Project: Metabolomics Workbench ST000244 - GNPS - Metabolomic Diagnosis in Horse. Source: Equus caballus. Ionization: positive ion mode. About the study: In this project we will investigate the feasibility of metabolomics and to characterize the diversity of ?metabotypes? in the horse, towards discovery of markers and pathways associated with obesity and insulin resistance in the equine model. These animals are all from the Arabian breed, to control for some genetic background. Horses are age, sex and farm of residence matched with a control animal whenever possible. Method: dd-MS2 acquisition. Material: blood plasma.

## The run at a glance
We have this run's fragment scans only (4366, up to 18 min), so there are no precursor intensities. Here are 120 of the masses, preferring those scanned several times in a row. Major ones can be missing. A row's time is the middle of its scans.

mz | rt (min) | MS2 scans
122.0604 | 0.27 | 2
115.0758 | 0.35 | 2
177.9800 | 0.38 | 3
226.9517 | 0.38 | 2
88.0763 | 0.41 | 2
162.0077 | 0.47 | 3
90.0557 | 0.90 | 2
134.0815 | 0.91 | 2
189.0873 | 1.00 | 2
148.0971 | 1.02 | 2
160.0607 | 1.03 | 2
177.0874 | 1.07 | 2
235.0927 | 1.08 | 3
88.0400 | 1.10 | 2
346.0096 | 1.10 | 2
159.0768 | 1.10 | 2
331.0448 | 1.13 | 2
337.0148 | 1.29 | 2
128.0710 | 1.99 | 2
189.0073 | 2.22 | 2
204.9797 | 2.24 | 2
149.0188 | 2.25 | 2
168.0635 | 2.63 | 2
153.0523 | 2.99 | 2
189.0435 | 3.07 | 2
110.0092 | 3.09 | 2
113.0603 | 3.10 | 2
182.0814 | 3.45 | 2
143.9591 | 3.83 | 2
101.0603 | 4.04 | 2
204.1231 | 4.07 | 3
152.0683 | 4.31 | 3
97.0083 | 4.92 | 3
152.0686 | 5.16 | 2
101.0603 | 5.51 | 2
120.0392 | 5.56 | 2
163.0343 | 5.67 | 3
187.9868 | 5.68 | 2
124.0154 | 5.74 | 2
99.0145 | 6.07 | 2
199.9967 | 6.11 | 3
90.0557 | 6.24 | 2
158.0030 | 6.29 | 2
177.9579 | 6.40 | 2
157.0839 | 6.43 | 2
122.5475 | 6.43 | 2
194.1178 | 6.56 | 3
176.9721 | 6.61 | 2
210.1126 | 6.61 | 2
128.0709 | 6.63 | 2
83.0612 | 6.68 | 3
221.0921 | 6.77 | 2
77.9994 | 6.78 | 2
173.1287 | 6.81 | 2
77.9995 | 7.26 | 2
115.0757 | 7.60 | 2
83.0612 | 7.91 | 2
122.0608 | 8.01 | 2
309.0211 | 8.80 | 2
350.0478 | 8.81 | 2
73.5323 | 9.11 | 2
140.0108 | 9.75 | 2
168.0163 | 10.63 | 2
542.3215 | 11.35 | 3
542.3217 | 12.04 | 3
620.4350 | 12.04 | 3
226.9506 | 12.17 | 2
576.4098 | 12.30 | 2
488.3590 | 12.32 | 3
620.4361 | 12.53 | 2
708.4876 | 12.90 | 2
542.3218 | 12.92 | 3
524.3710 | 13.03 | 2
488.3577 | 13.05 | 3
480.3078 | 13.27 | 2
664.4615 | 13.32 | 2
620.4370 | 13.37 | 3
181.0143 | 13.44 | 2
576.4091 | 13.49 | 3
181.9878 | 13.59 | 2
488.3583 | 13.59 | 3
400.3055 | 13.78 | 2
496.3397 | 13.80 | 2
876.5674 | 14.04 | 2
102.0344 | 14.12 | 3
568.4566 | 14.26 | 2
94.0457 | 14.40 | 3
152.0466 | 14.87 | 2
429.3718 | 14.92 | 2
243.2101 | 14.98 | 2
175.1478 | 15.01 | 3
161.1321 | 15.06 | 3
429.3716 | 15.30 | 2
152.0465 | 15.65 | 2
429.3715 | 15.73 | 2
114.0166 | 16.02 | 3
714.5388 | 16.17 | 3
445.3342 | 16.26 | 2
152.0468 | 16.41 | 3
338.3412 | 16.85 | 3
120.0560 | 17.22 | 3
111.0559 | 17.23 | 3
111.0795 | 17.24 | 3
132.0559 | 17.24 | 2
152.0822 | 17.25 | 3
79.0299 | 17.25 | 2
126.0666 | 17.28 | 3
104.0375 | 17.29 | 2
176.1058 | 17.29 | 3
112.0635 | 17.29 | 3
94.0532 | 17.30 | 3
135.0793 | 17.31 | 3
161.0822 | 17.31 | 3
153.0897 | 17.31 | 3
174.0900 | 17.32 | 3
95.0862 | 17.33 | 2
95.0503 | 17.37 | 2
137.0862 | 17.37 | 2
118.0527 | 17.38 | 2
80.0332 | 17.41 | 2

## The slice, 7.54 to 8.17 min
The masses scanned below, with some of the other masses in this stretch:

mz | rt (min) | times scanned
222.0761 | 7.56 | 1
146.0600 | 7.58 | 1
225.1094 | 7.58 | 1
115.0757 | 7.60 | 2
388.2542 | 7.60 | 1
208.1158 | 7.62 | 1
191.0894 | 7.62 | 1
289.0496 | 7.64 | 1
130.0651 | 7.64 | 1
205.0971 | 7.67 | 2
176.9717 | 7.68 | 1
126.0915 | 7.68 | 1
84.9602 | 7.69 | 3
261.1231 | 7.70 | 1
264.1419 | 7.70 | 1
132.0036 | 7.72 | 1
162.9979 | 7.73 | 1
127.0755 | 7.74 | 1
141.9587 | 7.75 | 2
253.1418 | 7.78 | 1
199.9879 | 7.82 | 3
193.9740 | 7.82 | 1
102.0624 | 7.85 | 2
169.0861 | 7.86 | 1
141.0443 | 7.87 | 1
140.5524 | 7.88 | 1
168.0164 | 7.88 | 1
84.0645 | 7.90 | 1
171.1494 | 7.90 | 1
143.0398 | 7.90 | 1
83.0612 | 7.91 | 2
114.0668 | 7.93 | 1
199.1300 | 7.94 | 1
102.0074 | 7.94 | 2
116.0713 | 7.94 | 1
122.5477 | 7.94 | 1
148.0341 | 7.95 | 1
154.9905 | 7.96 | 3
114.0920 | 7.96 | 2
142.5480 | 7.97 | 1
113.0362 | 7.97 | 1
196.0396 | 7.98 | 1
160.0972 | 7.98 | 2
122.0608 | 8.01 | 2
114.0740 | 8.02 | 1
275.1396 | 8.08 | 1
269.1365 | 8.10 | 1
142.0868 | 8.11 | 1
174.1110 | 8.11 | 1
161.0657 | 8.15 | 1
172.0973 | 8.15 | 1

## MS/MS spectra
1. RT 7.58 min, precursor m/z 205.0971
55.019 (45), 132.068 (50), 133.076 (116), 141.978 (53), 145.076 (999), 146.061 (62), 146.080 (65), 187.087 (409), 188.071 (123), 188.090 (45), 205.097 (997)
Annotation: C11H13N2O2+; most likely C11H12N2O2 as [M+H]+. No structure assigned.
Peak assignments: 55.019 C3H3O+ | 133.076 C8H9N2+ (loss of C3H4O2) | 145.076 C9H9N2+ (loss of C2H4O2) | 146.061 C9H8NO+ (loss of C2H5NO) | 187.087 C11H11N2O+ (loss of H2O) | 188.071 C11H10NO2+ (loss of NH3) | 205.097 C11H13N2O2+ precursor

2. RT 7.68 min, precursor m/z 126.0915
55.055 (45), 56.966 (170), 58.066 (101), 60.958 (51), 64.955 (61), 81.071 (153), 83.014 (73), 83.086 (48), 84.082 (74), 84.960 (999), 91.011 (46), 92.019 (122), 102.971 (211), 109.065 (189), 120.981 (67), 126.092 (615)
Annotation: Ion formula probably C7H12NO+. This spectrum alone may not be enough to confirm it. Much of the strong signal is not assigned to this ion.

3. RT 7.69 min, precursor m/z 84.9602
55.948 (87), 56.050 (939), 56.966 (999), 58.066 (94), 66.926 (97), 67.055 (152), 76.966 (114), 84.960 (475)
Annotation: Precursor loses CO to 56.966. Formula: undetermined. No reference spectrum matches.

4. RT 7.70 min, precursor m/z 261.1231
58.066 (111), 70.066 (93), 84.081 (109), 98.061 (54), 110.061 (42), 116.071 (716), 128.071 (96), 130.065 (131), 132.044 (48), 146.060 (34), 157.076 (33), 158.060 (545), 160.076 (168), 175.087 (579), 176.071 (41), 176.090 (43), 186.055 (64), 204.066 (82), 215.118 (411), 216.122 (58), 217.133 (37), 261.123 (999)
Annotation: C14H17N2O3+; most likely C14H16N2O3 as [M+H]+. No structure assigned. Likely class: Carboxylic acids and derivatives.
Candidates for C14H16N2O3 [M+H]+, with the chance of each: 13% CC1(C)NC(C(=O)O)CC12C(O)=Nc1ccccc12 (in silico) | 5% CCC1NC(C(=O)O)CC12C(=O)Nc1ccccc12 (in silico) | 82% something else
Peak assignments: 58.066 C3H8N+ | 70.066 C4H8N+ | 84.081 C5H10N+ | 98.061 C5H8NO+ | 110.061 C6H8NO+ | 116.071 C5H10NO2+ | 128.071 C6H10NO2+ | 130.065 C9H8N+ | 132.044 C8H6NO+ | 146.060 C9H8NO+ | 157.076 C10H9N2+ | 158.060 C10H8NO+ | 160.076 C10H10NO+ | 175.087 C10H11N2O+ (loss of C4H6O2) | 176.071 C10H10NO2+ (loss of C4H7NO) | 186.055 C11H8NO2+ (loss of C3H9NO) | 204.066 C11H10NO3+ (loss of C3H7N) | 215.118 C13H15N2O+ (loss of CH2O2) | 217.133 C13H17N2O+ (loss of CO2) | 261.123 C14H17N2O3+ precursor

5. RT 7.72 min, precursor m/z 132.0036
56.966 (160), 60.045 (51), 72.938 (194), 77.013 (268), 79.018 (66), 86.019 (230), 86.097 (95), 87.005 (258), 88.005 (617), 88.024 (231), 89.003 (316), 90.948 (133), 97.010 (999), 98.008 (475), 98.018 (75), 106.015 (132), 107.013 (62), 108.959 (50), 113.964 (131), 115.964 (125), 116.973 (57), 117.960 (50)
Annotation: Formula: undetermined. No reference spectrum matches.

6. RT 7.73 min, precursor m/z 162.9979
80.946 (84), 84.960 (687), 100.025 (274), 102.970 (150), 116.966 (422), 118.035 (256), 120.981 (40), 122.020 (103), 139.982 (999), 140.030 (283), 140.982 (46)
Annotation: Likely inorganic or metal-containing ion.

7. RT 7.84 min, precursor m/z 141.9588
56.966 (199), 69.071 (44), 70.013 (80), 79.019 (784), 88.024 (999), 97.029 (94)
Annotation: Formula: undetermined. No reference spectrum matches.

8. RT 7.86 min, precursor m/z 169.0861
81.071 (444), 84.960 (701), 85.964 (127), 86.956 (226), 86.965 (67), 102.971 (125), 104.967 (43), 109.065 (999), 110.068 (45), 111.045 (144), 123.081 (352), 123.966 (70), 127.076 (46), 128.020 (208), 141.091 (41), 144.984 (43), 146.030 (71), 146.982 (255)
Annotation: C9H13O3+; most likely C9H12O3 as [M+H]+. No structure assigned.
Candidates for C9H12O3 [M+H]+, with the chance of each: 22% methyl 4-methyl-5-oxocyclohex-2-ene-1-carboxylate, COC(=O)C1C=CC(C)C(=O)C1 | 8% (1-methyl-2-oxocyclopent-3-en-1-yl)methyl acetate, CC(=O)OCC1(C)CC=CC1=O | 3% methyl 2,4-dimethylidene-5-oxohexanoate, C=C(CC(=C)C(=O)OC)C(C)=O | 67% something else
Peak assignments: 81.071 C6H9+ (loss of C3H4O3) | 109.065 C7H9O+ (loss of C2H4O2) | 111.045 C6H7O2+ (loss of C3H6O) | 123.081 C8H11O+ (loss of CH2O2) | 127.076 C7H11O2+ (loss of C2H2O) | 141.091 C8H13O2+ (loss of CO)

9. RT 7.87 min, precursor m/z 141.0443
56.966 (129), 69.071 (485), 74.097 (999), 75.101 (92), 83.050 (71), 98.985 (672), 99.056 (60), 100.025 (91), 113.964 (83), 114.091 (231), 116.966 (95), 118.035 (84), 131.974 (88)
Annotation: Small ions: 83.050 C5H7O+. Formula: undetermined. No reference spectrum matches.

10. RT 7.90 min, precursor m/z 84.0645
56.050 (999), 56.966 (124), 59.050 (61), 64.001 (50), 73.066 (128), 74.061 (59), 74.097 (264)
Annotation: Formula: undetermined. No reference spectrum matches.

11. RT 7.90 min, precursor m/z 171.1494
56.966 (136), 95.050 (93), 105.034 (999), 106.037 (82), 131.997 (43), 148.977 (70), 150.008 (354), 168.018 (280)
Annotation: Ion formula probably C9H19N2O+. This scan alone may not settle the call. Much of the strong signal is not assigned to this ion.

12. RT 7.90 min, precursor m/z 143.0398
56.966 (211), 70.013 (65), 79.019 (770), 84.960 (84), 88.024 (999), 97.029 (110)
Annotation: Formula: undetermined. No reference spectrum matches.

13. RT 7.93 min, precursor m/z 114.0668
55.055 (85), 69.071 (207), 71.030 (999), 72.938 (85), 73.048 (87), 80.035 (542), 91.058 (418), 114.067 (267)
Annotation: Ion formula probably C4H8N3O+. Much of the strong signal is not assigned to this ion.

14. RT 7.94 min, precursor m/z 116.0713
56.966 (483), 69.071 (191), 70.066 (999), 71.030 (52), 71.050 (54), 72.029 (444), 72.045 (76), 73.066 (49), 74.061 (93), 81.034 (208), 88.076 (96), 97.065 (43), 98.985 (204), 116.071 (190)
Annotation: Likely Proline, O=C(O)C1CCCN1 (C5H9NO2, [M+H]+).

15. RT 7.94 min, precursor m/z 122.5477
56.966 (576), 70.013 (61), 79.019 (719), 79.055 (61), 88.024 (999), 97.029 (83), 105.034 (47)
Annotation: Formula: undetermined. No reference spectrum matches.

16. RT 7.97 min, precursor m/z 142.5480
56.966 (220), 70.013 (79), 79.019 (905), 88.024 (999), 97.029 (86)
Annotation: Formula: undetermined. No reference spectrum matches.

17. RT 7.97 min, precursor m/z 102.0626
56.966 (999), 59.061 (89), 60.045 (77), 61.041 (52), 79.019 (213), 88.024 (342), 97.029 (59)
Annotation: Formula: undetermined. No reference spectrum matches.

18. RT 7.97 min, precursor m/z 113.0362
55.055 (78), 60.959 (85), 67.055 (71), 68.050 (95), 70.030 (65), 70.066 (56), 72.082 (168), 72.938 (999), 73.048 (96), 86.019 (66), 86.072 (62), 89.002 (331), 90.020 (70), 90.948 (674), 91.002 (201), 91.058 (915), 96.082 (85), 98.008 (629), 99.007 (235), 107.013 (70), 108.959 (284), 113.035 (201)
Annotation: Small ions: 70.030 C3H4NO+. Formula: undetermined. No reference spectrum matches.

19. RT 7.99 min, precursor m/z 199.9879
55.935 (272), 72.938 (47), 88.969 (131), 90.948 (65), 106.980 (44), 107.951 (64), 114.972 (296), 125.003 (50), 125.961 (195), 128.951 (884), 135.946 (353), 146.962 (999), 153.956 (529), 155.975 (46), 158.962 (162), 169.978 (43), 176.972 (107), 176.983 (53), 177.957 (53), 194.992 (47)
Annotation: Likely inorganic or metal-containing ion.

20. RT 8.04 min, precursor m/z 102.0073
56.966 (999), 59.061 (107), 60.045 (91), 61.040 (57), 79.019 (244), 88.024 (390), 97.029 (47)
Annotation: Small ions: 79.019 C5H3O+. Formula: undetermined. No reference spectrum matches.

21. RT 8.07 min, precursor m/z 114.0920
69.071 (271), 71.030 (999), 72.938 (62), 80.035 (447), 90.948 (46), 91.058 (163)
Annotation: Ion formula C6H12NO+; adduct and structure open. May be an in-source fragment. Much of the strong signal is not assigned to this ion.

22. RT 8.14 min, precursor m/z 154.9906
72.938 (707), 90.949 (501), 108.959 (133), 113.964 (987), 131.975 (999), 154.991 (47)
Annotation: Likely inorganic or metal-containing ion.

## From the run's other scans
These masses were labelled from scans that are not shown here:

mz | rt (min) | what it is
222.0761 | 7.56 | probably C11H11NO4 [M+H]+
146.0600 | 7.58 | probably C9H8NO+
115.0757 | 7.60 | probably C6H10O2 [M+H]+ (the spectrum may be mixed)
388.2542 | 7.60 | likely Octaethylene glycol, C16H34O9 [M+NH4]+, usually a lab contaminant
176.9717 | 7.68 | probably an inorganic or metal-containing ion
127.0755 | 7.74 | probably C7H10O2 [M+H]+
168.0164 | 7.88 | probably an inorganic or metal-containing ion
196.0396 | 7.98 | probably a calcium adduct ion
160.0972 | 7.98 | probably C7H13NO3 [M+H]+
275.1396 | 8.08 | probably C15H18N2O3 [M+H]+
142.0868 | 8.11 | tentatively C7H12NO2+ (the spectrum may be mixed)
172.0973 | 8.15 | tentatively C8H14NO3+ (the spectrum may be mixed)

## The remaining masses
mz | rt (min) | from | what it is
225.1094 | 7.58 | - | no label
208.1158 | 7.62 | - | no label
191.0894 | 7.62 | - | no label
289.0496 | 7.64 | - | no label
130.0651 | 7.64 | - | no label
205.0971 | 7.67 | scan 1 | probably C11H12N2O2 [M+H]+
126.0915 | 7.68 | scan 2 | tentatively C7H12NO+ (the spectrum may be mixed)
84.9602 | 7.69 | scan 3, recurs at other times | no label (perhaps background, or a peak's tail)
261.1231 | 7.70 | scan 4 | probably C14H16N2O3 [M+H]+
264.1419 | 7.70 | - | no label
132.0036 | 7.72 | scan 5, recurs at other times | no label (perhaps background, or a peak's tail)
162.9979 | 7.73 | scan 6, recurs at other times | probably an inorganic or metal-containing ion (perhaps background, or a peak's tail)
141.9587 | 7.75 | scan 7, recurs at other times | no label (perhaps background, or a peak's tail)
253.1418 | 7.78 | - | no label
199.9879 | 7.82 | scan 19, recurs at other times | probably an inorganic or metal-containing ion (perhaps background, or a peak's tail)
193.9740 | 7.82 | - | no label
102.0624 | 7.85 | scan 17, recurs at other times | no label (perhaps background, or a peak's tail)
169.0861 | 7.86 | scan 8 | probably C9H12O3 [M+H]+
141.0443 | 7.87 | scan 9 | no label
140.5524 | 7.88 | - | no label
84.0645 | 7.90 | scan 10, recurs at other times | no label (perhaps background, or a peak's tail)
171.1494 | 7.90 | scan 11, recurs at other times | tentatively C9H19N2O+ (the spectrum may be mixed) (perhaps background, or a peak's tail)
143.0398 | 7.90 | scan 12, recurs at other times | no label (perhaps background, or a peak's tail)
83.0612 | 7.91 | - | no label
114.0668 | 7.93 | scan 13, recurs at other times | tentatively C4H8N3O+ (the spectrum may be mixed) (perhaps background, or a peak's tail)
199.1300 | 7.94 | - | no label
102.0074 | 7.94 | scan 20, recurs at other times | no label (perhaps background, or a peak's tail)
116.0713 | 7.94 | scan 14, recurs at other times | likely Proline, C5H9NO2 [M+H]+ (perhaps background, or a peak's tail)
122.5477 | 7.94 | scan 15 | no label
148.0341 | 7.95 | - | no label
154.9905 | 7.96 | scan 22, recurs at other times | probably an inorganic or metal-containing ion (perhaps background, or a peak's tail)
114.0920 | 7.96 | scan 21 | probably C6H12NO+ (the spectrum may be mixed)
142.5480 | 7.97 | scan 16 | no label
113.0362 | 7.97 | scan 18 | no label
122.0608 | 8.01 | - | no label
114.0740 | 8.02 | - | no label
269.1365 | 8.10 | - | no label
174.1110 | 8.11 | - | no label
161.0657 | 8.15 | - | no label